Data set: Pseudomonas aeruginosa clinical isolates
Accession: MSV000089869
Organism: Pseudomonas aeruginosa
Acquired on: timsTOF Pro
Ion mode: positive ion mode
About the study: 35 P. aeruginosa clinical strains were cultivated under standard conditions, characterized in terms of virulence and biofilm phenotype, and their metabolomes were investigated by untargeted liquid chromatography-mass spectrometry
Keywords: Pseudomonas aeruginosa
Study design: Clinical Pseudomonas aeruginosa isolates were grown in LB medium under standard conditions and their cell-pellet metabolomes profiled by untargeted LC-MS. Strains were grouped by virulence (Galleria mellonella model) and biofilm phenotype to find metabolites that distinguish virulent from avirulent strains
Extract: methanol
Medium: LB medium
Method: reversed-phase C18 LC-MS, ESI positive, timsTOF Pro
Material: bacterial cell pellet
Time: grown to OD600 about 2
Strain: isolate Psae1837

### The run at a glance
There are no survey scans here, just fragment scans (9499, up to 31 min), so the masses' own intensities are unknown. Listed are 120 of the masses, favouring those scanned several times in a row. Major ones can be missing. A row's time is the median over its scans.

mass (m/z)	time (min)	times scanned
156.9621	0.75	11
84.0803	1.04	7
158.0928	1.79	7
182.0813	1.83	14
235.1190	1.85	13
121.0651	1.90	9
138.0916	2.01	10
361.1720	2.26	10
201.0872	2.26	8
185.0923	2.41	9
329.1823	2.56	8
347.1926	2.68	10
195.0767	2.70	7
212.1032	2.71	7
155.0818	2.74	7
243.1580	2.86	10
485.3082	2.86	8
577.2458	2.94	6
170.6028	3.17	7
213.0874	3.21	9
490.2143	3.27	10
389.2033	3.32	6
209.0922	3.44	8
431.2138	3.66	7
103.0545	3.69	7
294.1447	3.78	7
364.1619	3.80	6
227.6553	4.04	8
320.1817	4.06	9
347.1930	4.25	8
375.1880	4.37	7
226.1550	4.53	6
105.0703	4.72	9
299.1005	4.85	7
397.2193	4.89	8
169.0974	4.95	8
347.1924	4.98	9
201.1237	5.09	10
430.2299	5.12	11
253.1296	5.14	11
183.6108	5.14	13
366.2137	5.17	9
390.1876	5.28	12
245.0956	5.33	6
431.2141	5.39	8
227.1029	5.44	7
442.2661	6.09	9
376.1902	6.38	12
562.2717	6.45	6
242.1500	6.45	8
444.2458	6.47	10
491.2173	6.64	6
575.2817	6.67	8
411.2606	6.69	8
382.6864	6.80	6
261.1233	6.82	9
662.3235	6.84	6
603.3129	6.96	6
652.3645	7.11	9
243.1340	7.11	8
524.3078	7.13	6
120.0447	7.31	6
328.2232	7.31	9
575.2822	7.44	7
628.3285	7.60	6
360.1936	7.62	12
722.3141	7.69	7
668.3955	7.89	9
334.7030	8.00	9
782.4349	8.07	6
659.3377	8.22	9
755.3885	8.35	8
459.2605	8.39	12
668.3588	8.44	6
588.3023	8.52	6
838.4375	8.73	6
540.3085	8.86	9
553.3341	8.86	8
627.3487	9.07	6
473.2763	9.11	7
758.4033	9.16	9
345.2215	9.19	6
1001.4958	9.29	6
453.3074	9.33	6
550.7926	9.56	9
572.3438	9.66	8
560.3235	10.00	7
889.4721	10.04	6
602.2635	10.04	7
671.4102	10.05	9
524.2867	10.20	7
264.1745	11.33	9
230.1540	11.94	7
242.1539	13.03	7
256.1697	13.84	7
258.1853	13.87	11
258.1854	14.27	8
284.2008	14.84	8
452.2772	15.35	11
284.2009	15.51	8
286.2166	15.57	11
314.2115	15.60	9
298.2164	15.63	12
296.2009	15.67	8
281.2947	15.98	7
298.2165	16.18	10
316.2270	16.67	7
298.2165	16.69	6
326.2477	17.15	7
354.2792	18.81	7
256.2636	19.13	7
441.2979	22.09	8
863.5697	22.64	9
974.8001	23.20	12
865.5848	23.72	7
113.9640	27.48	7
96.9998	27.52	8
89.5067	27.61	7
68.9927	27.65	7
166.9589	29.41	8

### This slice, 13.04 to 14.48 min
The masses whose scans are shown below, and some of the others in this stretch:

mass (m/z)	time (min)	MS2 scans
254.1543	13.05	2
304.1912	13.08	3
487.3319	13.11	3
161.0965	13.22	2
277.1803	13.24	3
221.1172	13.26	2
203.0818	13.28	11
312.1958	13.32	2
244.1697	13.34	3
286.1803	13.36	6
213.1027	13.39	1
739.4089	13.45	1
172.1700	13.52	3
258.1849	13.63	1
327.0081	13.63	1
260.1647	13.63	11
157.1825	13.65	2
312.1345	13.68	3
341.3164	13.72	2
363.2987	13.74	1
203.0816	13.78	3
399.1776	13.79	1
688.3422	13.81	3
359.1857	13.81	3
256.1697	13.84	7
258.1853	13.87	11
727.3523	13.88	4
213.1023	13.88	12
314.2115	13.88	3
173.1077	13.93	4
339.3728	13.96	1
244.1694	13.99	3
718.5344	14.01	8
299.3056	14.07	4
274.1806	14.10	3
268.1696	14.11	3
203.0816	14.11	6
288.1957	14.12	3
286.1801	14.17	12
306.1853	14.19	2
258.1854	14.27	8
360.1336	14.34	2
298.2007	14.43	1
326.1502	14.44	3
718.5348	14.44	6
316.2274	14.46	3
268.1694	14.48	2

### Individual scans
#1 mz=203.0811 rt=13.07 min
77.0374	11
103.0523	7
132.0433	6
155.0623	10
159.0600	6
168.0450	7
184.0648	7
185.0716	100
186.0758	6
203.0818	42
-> [M+H]+ of C11H10N2O2; best candidate, uncertain: Vasicinone, O=c1c2ccccc2nc2n1CCC2O.
Chance of each structure for C11H10N2O2 [M+H]+: Vasicinone, O=c1c2ccccc2nc2n1CCC2O (61%) | other (39%)
Annotated peaks: 203.0818 C11H11N2O2+ (precursor) | 185.0716 C11H9N2O+ (H2O lost) | 168.0450 C11H6NO+ (H2O + NH3 lost)

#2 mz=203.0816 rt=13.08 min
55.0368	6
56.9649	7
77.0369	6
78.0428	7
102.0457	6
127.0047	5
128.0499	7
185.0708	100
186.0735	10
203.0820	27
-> [M+H]+ of C11H10N2O2; best candidate, uncertain: Vasicinone, O=c1c2ccccc2nc2n1CCC2O. A better scan would help confirm this.
Chance of each structure for C11H10N2O2 [M+H]+: Vasicinone, O=c1c2ccccc2nc2n1CCC2O (57%) | other (43%)
Annotated peaks: 203.0820 C11H11N2O2+ (precursor) | 185.0708 C11H9N2O+ (H2O lost) | 128.0499 C9H6N+ (C2H5NO2 lost)

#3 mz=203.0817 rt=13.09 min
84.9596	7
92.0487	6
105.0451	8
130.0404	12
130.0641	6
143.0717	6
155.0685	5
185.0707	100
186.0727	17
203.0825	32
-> [M+H]+ of C11H10N2O2, probably Vasicinone, O=c1c2ccccc2nc2n1CCC2O. Class: Diazanaphthalenes. A better scan would help confirm this.
Chance of each structure for C11H10N2O2 [M+H]+: Vasicinone, O=c1c2ccccc2nc2n1CCC2O (82%) | other (18%)
Annotated peaks: 203.0825 C11H11N2O2+ (precursor) | 185.0707 C11H9N2O+ (H2O lost) | 105.0451 C6H5N2+ (C5H6O2 lost) | 92.0487 C6H6N+

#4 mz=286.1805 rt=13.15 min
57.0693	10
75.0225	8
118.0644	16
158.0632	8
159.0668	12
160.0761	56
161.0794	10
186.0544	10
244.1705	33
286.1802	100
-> Ion C18H24NO2+, likely [M+H]+ of C18H23NO2; structure open.
Annotated peaks: 286.1802 C18H24NO2+ (precursor) | 244.1705 C16H22NO+ (C2H2O lost) | 186.0544 C11H8NO2+ | 160.0761 C10H10NO+ | 118.0644 C8H8N+ | 57.0693 C4H9+

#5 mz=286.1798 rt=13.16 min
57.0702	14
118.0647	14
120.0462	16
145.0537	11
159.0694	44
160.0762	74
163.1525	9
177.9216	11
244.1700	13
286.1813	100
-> Ion C18H24NO2+, likely [M+H]+ of C18H23NO2; structure open.

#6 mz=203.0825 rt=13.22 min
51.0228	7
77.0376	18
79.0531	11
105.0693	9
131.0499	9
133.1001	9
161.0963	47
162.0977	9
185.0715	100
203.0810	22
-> [M+H]+ of C11H10N2O2; best candidate, uncertain: Vasicinone, O=c1c2ccccc2nc2n1CCC2O. A better scan would help confirm this.
Chance of each structure for C11H10N2O2 [M+H]+: Vasicinone, O=c1c2ccccc2nc2n1CCC2O (61%) | other (39%)
Annotated peaks: 203.0810 C11H11N2O2+ (precursor) | 185.0715 C11H9N2O+ (H2O lost) | 131.0499 C9H7O+ (C2H4N2O lost) | 105.0693 C8H9+ (C3H2N2O2 lost) | 51.0228 C4H3+

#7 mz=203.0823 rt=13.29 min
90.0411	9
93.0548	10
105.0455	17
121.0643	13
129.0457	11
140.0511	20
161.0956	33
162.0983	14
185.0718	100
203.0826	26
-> [M+H]+ of C11H10N2O2; best candidate, uncertain: Vasicinone, O=c1c2ccccc2nc2n1CCC2O.
Chance of each structure for C11H10N2O2 [M+H]+: Vasicinone, O=c1c2ccccc2nc2n1CCC2O (61%) | other (39%)
Annotated peaks: 203.0826 C11H11N2O2+ (precursor) | 185.0718 C11H9N2O+ (H2O lost) | 129.0457 C8H5N2+ (C3H6O2 lost) | 121.0643 C8H9O+ (C3H2N2O lost) | 105.0455 C6H5N2+ (C5H6O2 lost)

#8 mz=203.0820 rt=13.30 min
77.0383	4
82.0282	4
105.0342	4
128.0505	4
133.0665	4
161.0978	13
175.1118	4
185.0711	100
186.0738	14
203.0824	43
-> [M+H]+ of C11H10N2O2; best candidate, uncertain: Vasicinone, O=c1c2ccccc2nc2n1CCC2O.
Chance of each structure for C11H10N2O2 [M+H]+: Vasicinone, O=c1c2ccccc2nc2n1CCC2O (63%) | other (37%)
Annotated peaks: 203.0824 C11H11N2O2+ (precursor) | 185.0711 C11H9N2O+ (H2O lost) | 105.0342 C7H5O+ (C4H6N2O lost)

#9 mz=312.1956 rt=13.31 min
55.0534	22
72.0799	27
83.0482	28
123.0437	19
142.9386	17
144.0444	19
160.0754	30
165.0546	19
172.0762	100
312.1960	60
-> Composition C20H26NO2+; not identified further.
Annotated peaks: 312.1960 C20H26NO2+ (precursor) | 172.0762 C11H10NO+ | 160.0754 C10H10NO+ | 144.0444 C9H6NO+ | 123.0437 C7H7O2+ | 72.0799 C4H10N+ | 55.0534 C4H7+

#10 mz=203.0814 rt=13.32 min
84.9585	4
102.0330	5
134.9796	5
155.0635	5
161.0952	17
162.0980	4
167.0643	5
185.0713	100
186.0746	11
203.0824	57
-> [M+H]+ of C11H10N2O2; best candidate, uncertain: Vasicinone, O=c1c2ccccc2nc2n1CCC2O.
Chance of each structure for C11H10N2O2 [M+H]+: Vasicinone, O=c1c2ccccc2nc2n1CCC2O (61%) | other (39%)
Annotated peaks: 203.0824 C11H11N2O2+ (precursor) | 185.0713 C11H9N2O+ (H2O lost) | 102.0330 C7H4N+

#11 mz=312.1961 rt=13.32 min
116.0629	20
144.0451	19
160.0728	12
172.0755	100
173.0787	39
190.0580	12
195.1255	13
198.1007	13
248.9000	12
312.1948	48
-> Tentative composition C20H26NO2+.
Chance of each structure for C20H25NO2 [M+H]+: CJ-13, CC(C)=CCCC(C)(O)C=Cc1cc(=O)c2ccccc2n1C (23%) | other (77%)
Annotated peaks: 312.1948 C20H26NO2+ (precursor) | 195.1255 C11H17NO2+• | 172.0755 C11H10NO+ | 144.0451 C9H6NO+ | 116.0629 C9H8+•

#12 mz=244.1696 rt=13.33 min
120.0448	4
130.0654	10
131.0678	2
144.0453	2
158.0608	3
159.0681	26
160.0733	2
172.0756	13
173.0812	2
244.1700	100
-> [M+H]+ of C16H21NO; probably HHQ, CCCCCCCc1cc(=O)c2ccccc2[nH]1 or a near isomer. Class: Quinolines and derivatives.
Chance of each structure for C16H21NO [M+H]+: HHQ, CCCCCCCc1cc(=O)c2ccccc2[nH]1 (48%) | other (52%)
Annotated peaks: 244.1700 C16H22NO+ (precursor) | 172.0756 C11H10NO+ (C5H12 lost) | 159.0681 C10H9NO+• | 158.0608 C10H8NO+ (C6H14 lost) | 144.0453 C9H6NO+ | 130.0654 C9H8N+ | 120.0448 C7H6NO+

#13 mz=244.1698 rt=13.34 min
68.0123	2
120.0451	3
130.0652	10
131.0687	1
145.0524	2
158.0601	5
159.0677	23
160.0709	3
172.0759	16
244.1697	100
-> [M+H]+ of C16H21NO; probably HHQ, CCCCCCCc1cc(=O)c2ccccc2[nH]1 or a near isomer.
Chance of each structure for C16H21NO [M+H]+: HHQ, CCCCCCCc1cc(=O)c2ccccc2[nH]1 (43%) | other (57%)
Annotated peaks: 244.1697 C16H22NO+ (precursor) | 172.0759 C11H10NO+ (C5H12 lost) | 159.0677 C10H9NO+• | 158.0601 C10H8NO+ (C6H14 lost) | 130.0652 C9H8N+ | 120.0451 C7H6NO+ | 68.0123 C3H2NO+

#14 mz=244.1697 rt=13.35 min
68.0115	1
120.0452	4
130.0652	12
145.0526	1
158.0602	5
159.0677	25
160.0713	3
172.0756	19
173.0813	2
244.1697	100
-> [M+H]+ of C16H21NO; probably HHQ, CCCCCCCc1cc(=O)c2ccccc2[nH]1 or a near isomer.
Chance of each structure for C16H21NO [M+H]+: HHQ, CCCCCCCc1cc(=O)c2ccccc2[nH]1 (43%) | other (57%)
Annotated peaks: 244.1697 C16H22NO+ (precursor) | 172.0756 C11H10NO+ (C5H12 lost) | 159.0677 C10H9NO+• | 158.0602 C10H8NO+ (C6H14 lost) | 130.0652 C9H8N+ | 120.0452 C7H6NO+

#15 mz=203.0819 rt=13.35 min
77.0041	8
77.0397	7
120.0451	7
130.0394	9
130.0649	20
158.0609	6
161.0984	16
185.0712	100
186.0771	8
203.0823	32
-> [M+H]+ of C11H10N2O2; best candidate, uncertain: Vasicinone, O=c1c2ccccc2nc2n1CCC2O. A better scan would help confirm this.
Chance of each structure for C11H10N2O2 [M+H]+: Vasicinone, O=c1c2ccccc2nc2n1CCC2O (54%) | other (46%)
Annotated peaks: 203.0823 C11H11N2O2+ (precursor) | 185.0712 C11H9N2O+ (H2O lost) | 158.0609 C10H8NO+ (CH3NO lost) | 130.0649 C9H8N+ (C2H3NO2 lost) | 120.0451 C7H6NO+ (C4H5NO lost) | 77.0397 C6H5+

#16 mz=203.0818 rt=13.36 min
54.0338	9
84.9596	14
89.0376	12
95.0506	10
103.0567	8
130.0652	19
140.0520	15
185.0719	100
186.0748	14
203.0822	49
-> [M+H]+ of C11H10N2O2; best candidate, uncertain: Vasicinone, O=c1c2ccccc2nc2n1CCC2O.
Chance of each structure for C11H10N2O2 [M+H]+: Vasicinone, O=c1c2ccccc2nc2n1CCC2O (61%) | other (39%)
Annotated peaks: 203.0822 C11H11N2O2+ (precursor) | 185.0719 C11H9N2O+ (H2O lost) | 130.0652 C9H8N+ (C2H3NO2 lost) | 54.0338 C3H4N+

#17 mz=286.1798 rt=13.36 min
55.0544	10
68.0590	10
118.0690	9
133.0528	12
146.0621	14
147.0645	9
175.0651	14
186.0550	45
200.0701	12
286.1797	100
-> Ion C18H24NO2+, likely [M+H]+ of C18H23NO2; structure open.

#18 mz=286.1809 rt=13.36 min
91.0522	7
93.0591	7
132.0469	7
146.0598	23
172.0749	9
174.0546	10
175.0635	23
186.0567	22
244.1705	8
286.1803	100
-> Tentative composition C18H24NO2+.

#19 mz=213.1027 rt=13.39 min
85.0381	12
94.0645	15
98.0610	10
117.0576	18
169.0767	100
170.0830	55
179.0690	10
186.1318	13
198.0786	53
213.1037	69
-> Ion C13H13N2O+, likely [M+H]+ of C13H12N2O; structure open. A better scan would help confirm this.
Chance of each structure for C13H12N2O [M+H]+: 6-Methoxyharman, COc1ccc2[nH]c3c(C)nccc3c2c1 (42%) | Harmine, COc1ccc2c(c1)[nH]c1c(C)nccc12 (22%) | 7-methoxy-1-methyl-2H-pyrido[3,4-b]indole, COc1ccc2c3cc[nH]c(C)c-3nc2c1 (3%) | other (33%)
Annotated peaks: 213.1037 C13H13N2O+ (precursor) | 198.0786 C12H10N2O+• | 169.0767 C11H9N2+ (C2H4O lost) | 117.0576 C8H7N+• | 98.0610 C5H8NO+ | 94.0645 C6H8N+

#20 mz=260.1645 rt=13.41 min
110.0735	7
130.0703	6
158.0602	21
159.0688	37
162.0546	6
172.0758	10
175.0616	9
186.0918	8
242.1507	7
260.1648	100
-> Ion C16H22NO2+, likely [M+H]+ of C16H21NO2; structure open. Class: Quinolines and derivatives.
Chance of each structure for C16H21NO2 [M+H]+: 2-(7-hydroxyheptyl)-1H-quinolin-4-one, O=c1cc(CCCCCCCO)[nH]c2ccccc12 (10%) | other (90%)
Annotated peaks: 260.1648 C16H22NO2+ (precursor) | 186.0918 C12H12NO+ (C4H10O lost) | 172.0758 C11H10NO+ (C5H12O lost) | 162.0546 C9H8NO2+ (C7H14 lost) | 159.0688 C10H9NO+• | 158.0602 C10H8NO+

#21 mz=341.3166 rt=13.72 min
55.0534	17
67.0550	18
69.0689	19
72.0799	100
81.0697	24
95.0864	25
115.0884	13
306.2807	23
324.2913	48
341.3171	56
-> Composition C20H41N2O2+; not identified further.
Annotated peaks: 341.3171 C20H41N2O2+ (precursor) | 324.2913 C20H38NO2+ (NH3 lost) | 306.2807 C20H36NO+ (H2O + NH3 lost) | 95.0864 C7H11+ | 81.0697 C6H9+ | 72.0799 C4H10N+ | 67.0550 C5H7+ | 55.0534 C4H7+

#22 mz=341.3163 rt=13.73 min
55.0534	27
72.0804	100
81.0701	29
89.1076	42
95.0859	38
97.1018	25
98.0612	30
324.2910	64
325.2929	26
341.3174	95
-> Composition C20H41N2O2+; not identified further.
Annotated peaks: 341.3174 C20H41N2O2+ (precursor) | 324.2910 C20H38NO2+ (NH3 lost) | 97.1018 C7H13+ | 95.0859 C7H11+ | 89.1076 C4H13N2+ | 81.0701 C6H9+ | 72.0804 C4H10N+ | 55.0534 C4H7+

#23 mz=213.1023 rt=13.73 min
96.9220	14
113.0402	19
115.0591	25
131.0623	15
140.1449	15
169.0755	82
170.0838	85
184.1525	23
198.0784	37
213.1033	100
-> Ion C13H13N2O+, likely [M+H]+ of C13H12N2O; structure open.
Annotated peaks: 213.1033 C13H13N2O+ (precursor) | 198.0784 C12H10N2O+• | 170.0838 C11H10N2+• | 169.0755 C11H9N2+ (C2H4O lost)

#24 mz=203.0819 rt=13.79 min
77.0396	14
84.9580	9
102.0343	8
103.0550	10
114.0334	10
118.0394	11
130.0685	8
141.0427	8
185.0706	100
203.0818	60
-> Ion C11H11N2O2+, likely [M+H]+ of C11H10N2O2; structure open.
Chance of each structure for C11H10N2O2 [M+H]+: Vasicinone, O=c1c2ccccc2nc2n1CCC2O (43%) | other (57%)
Annotated peaks: 203.0818 C11H11N2O2+ (precursor) | 185.0706 C11H9N2O+ (H2O lost) | 103.0550 C8H7+ | 102.0343 C7H4N+ | 77.0396 C6H5+

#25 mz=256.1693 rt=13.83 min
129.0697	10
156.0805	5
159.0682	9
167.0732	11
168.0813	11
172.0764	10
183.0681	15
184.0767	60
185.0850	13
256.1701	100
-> Level 4: C17H22NO+.
Annotated peaks: 256.1701 C17H22NO+ (precursor) | 184.0767 C12H10NO+ (C5H12 lost) | 172.0764 C11H10NO+ (C6H12 lost) | 168.0813 C12H10N+ (C5H12O lost) | 167.0732 C12H9N+• | 159.0682 C10H9NO+• | 156.0805 C11H10N+ | 129.0697 C10H9+

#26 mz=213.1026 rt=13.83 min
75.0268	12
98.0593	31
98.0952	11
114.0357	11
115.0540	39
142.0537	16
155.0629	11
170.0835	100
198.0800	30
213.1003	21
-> Ion C13H13N2O+, likely [M+H]+ of C13H12N2O; structure open.
Chance of each structure for C13H12N2O [M+H]+: Harmine, COc1ccc2c(c1)[nH]c1c(C)nccc12 (23%) | 6-Methoxyharman, COc1ccc2[nH]c3c(C)nccc3c2c1 (8%) | other (69%)
Annotated peaks: 213.1003 C13H13N2O+ (precursor) | 198.0800 C12H10N2O+• | 170.0835 C11H10N2+• | 142.0537 C9H6N2+• | 115.0540 C9H7+ (C4H6N2O lost) | 98.0593 C5H8NO+

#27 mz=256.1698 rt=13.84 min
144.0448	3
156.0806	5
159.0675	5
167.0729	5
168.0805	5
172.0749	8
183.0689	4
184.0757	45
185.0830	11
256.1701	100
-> The ion is best explained as C17H22NO+.
Annotated peaks: 256.1701 C17H22NO+ (precursor) | 185.0830 C12H11NO+• | 184.0757 C12H10NO+ (C5H12 lost) | 168.0805 C12H10N+ (C5H12O lost) | 167.0729 C12H9N+• | 159.0675 C10H9NO+• | 156.0806 C11H10N+ | 144.0448 C9H6NO+

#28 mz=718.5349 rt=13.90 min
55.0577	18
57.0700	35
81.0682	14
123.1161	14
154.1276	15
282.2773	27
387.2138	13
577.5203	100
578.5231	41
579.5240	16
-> PE 34:1, C39H76NO8P, [M+H]+; phosphatidylethanolamine by its class-specific fragments. Sum composition; the individual chains are not resolved.
Annotated peaks: 577.5203 C37H69O4+ | 387.2138 C16H36O8P+ | 123.1161 C9H15+ | 57.0700 C4H9+

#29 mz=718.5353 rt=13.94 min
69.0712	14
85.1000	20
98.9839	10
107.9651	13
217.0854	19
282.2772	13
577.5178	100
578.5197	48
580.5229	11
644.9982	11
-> Lipid: PE 34:1 (C39H76NO8P, [M+H]+). Sum composition; the individual chains are not resolved.
Annotated peaks: 577.5178 C37H69O4+ | 217.0854 C13H13O3+ | 98.9839 H4O4P+

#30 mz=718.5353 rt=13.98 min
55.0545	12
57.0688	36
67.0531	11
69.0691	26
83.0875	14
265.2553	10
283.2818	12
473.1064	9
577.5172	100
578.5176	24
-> Level 3: PE 34:1 | C39H76NO8P | [M+H]+.
Annotated peaks: 577.5172 C37H69O4+ | 69.0691 C5H9+ | 55.0545 C4H7+

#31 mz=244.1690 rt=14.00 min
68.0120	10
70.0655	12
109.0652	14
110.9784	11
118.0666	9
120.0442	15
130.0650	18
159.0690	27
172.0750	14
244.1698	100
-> Ion C16H22NO+, likely [M+H]+ of C16H21NO; structure open.
Chance of each structure for C16H21NO [M+H]+: HHQ, CCCCCCCc1cc(=O)c2ccccc2[nH]1 (27%) | other (73%)
Annotated peaks: 244.1698 C16H22NO+ (precursor) | 172.0750 C11H10NO+ (C5H12 lost) | 159.0690 C10H9NO+• | 130.0650 C9H8N+ | 120.0442 C7H6NO+ | 109.0652 C7H9O+ | 70.0655 C4H8N+

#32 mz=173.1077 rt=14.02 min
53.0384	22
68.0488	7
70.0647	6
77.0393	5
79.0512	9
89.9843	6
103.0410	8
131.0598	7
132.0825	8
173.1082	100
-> Composition C11H13N2+; not identified further.
Annotated peaks: 173.1082 C11H13N2+ (precursor) | 131.0598 C8H7N2+ (C3H6 lost) | 103.0410 C7H5N+• | 77.0393 C6H5+ (C5H8N2 lost) | 70.0647 C4H8N+ | 68.0488 C4H6N+ | 53.0384 C4H5+

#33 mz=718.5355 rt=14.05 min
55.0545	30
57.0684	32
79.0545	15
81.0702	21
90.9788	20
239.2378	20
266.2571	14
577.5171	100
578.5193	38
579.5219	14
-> PE 34:1, C39H76NO8P, [M+H]+; phosphatidylethanolamine by its class-specific fragments. Sum composition; the individual chains are not resolved.
Annotated peaks: 239.2378 C16H31O+ | 81.0702 C6H9+ | 79.0545 C6H7+ | 55.0545 C4H7+

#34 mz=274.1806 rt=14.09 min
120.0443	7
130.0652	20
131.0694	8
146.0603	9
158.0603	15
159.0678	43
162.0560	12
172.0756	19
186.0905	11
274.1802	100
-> Ion C17H24NO2+, likely [M+H]+ of C17H23NO2; structure open.
Chance of each structure for C17H23NO2 [M+H]+: 2-n-octyl-4-hydroxyquinoline N-oxide, CCCCCCCCc1cc(O)c2ccccc2[n+]1[O-] (23%) | 2-heptyl-1-methoxy-4(1H)-quinolinone, CCCCCCCc1cc(=O)c2ccccc2n1OC (3%) | other (74%)
Annotated peaks: 274.1802 C17H24NO2+ (precursor) | 172.0756 C11H10NO+ | 162.0560 C9H8NO2+ | 159.0678 C10H9NO+• | 158.0603 C10H8NO+ | 146.0603 C9H8NO+ | 130.0652 C9H8N+ | 120.0443 C7H6NO+

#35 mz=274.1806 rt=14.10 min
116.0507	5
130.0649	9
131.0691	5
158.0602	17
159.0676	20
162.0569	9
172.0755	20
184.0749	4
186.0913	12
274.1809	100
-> Ion C17H24NO2+, likely [M+H]+ of C17H23NO2; structure open.
Chance of each structure for C17H23NO2 [M+H]+: 2-n-octyl-4-hydroxyquinoline N-oxide, CCCCCCCCc1cc(O)c2ccccc2[n+]1[O-] (23%) | 2-heptyl-1-methoxy-4(1H)-quinolinone, CCCCCCCc1cc(=O)c2ccccc2n1OC (3%) | other (74%)
Annotated peaks: 274.1809 C17H24NO2+ (precursor) | 186.0913 C12H12NO+ (C5H12O lost) | 172.0755 C11H10NO+ | 159.0676 C10H9NO+• | 158.0602 C10H8NO+ | 130.0649 C9H8N+

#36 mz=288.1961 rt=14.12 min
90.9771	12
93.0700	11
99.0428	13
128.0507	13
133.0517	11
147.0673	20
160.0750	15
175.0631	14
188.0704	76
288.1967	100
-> Composition C18H26NO2+; not identified further.
Annotated peaks: 288.1967 C18H26NO2+ (precursor) | 188.0704 C11H10NO2+ | 175.0631 C10H9NO2+• | 160.0750 C10H10NO+ | 147.0673 C9H9NO+• | 133.0517 C8H7NO+• | 93.0700 C7H9+

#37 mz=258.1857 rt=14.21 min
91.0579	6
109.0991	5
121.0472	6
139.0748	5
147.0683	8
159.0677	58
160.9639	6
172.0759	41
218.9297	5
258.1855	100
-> Ion C17H24NO+, likely [M+H]+ of C17H23NO; structure open.
Annotated peaks: 258.1855 C17H24NO+ (precursor) | 172.0759 C11H10NO+ (C6H14 lost) | 159.0677 C10H9NO+• | 147.0683 C9H9NO+•

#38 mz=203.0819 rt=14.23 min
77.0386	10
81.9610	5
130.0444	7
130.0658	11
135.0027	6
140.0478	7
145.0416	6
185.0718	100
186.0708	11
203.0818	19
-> Level 3: C11H10N2O2 | [M+H]+ | Vasicinone or isomer | O=c1c2ccccc2nc2n1CCC2O.
Annotated peaks: 203.0818 C11H11N2O2+ (precursor) | 185.0718 C11H9N2O+ (H2O lost) | 130.0658 C9H8N+ (C2H3NO2 lost) | 77.0386 C6H5+

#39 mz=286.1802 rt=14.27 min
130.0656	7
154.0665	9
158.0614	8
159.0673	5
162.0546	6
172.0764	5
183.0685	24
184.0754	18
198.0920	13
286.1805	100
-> Level 3: C18H23NO2 | [M+H]+ | CCCCCC=CCc1c(C)c(O)c2ccccc2[n+]1[O-] or isomer.
Annotated peaks: 286.1805 C18H24NO2+ (precursor) | 198.0920 C13H12NO+ (C5H12O lost) | 184.0754 C12H10NO+ | 183.0685 C12H9NO+• | 172.0764 C11H10NO+ | 162.0546 C9H8NO2+ | 159.0673 C10H9NO+• | 130.0656 C9H8N+

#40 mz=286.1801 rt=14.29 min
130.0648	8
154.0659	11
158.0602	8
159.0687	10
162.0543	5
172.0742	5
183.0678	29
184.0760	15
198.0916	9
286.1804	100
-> C18H23NO2, [M+H]+: CCCCCC=CCc1c(C)c(O)c2ccccc2[n+]1[O-] or an isomer (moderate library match).
Annotated peaks: 286.1804 C18H24NO2+ (precursor) | 198.0916 C13H12NO+ (C5H12O lost) | 184.0760 C12H10NO+ | 183.0678 C12H9NO+• | 162.0543 C9H8NO2+ | 159.0687 C10H9NO+• | 158.0602 C10H8NO+ | 130.0648 C9H8N+

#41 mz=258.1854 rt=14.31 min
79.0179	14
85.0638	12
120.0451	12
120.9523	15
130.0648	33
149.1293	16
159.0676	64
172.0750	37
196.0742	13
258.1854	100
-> Ion C17H24NO+, likely [M+H]+ of C17H23NO; structure open.
Chance of each structure for C17H23NO [M+H]+: 2-n-octyl-4-hydroxyquinoline, CCCCCCCCc1cc(=O)c2ccccc2[nH]1 (28%) | 2-(6-methylheptyl)-1H-quinolin-4-one, CC(C)CCCCCc1cc(=O)c2ccccc2[nH]1 (4%) | 2-(4-methylheptyl)-1H-quinolin-4-one, CCCC(C)CCCc1cc(=O)c2ccccc2[nH]1 (4%) | 2-(5-methylheptyl)-1H-quinolin-4-one, CCC(C)CCCCc1cc(=O)c2ccccc2[nH]1 (4%) | other (60%)
Annotated peaks: 258.1854 C17H24NO+ (precursor) | 172.0750 C11H10NO+ (C6H14 lost) | 159.0676 C10H9NO+• | 130.0648 C9H8N+ | 120.0451 C7H6NO+ | 79.0179 C5H3O+

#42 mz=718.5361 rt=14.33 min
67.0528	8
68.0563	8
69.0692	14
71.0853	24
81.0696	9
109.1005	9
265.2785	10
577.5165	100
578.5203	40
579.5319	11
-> phosphatidylethanolamine; PE 34:1; C39H76NO8P; [M+H]+. Only the total of carbons and double bonds is known.
Annotated peaks: 109.1005 C8H13+ | 81.0696 C6H9+ | 71.0853 C5H11+ | 69.0692 C5H9+

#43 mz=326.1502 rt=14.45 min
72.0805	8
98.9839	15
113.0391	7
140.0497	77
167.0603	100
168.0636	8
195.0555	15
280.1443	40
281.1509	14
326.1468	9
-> Ion C18H20N3O3+, likely [M+H]+ of C18H19N3O3; structure open.
Chance of each structure for C18H19N3O3 [M+H]+: CC(C)CC(NC(=O)c1cc2c(cn1)[nH]c1ccccc12)C(=O)O (5%) | CCC(C)C(NC(=O)c1cc2c(cn1)[nH]c1ccccc12)C(=O)O (5%) | other (90%)
Annotated peaks: 326.1468 C18H20N3O3+ (precursor) | 280.1443 C17H18N3O+ (CH2O2 lost) | 195.0555 C12H7N2O+ | 167.0603 C11H7N2+ | 140.0497 C10H6N+ | 113.0391 C9H5+ | 72.0805 C4H10N+

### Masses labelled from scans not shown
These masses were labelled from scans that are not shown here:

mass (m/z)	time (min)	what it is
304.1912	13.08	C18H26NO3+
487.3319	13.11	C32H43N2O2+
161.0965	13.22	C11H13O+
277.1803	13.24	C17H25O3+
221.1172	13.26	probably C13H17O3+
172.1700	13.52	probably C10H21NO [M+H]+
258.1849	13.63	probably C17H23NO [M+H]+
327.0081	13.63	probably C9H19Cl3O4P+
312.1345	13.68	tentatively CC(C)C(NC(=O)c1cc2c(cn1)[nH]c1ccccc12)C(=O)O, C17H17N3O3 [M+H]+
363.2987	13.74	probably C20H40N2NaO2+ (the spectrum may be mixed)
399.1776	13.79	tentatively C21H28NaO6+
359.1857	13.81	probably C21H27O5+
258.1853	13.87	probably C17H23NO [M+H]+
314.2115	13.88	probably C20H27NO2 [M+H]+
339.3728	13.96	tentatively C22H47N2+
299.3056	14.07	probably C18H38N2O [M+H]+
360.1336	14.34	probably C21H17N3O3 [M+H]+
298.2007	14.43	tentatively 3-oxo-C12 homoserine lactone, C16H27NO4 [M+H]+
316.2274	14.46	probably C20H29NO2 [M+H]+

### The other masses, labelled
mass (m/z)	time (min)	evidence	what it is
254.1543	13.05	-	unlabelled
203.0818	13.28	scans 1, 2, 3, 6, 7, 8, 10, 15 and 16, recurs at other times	likely Vasicinone, C11H10N2O2 [M+H]+ (perhaps background, or a peak's tail)
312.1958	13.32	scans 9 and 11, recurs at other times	C20H26NO2+ (perhaps background, or a peak's tail)
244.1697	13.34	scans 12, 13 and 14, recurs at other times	likely HHQ or an isomer, C16H21NO [M+H]+ (perhaps background, or a peak's tail)
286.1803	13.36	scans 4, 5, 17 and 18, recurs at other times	probably C18H23NO2 [M+H]+ (perhaps background, or a peak's tail)
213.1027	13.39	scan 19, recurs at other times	probably C13H12N2O [M+H]+ (perhaps background, or a peak's tail)
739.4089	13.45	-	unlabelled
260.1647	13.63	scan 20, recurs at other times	probably C16H21NO2 [M+H]+ (perhaps background, or a peak's tail)
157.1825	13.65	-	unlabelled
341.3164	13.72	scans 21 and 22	C20H41N2O2+
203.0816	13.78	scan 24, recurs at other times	probably C11H10N2O2 [M+H]+ (perhaps background, or a peak's tail)
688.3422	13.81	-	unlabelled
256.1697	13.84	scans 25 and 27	C17H22NO+
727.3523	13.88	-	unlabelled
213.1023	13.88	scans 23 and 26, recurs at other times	probably C13H12N2O [M+H]+ (perhaps background, or a peak's tail)
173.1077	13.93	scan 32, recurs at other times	C11H13N2+ (perhaps background, or a peak's tail)
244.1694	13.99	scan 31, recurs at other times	probably C16H21NO [M+H]+ (perhaps background, or a peak's tail)
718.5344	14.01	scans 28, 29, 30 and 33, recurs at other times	PE 34:1, C39H76NO8P [M+H]+ (perhaps background, or a peak's tail)
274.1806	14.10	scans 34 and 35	probably C17H23NO2 [M+H]+
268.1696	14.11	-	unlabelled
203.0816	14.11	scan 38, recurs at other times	tentatively Vasicinone or an isomer, C11H10N2O2 [M+H]+ (perhaps background, or a peak's tail)
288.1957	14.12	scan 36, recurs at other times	C18H26NO2+ (perhaps background, or a peak's tail)
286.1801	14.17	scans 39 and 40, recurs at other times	tentatively CCCCCC=CCc1c(C)c(O)c2ccccc2[n+]1[O-] or an isomer, C18H23NO2 [M+H]+ (perhaps background, or a peak's tail)
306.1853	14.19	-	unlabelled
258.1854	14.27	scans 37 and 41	probably C17H23NO [M+H]+
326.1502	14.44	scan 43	probably C18H19N3O3 [M+H]+
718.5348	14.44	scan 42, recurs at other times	PE 34:1, C39H76NO8P [M+H]+ (perhaps background, or a peak's tail)
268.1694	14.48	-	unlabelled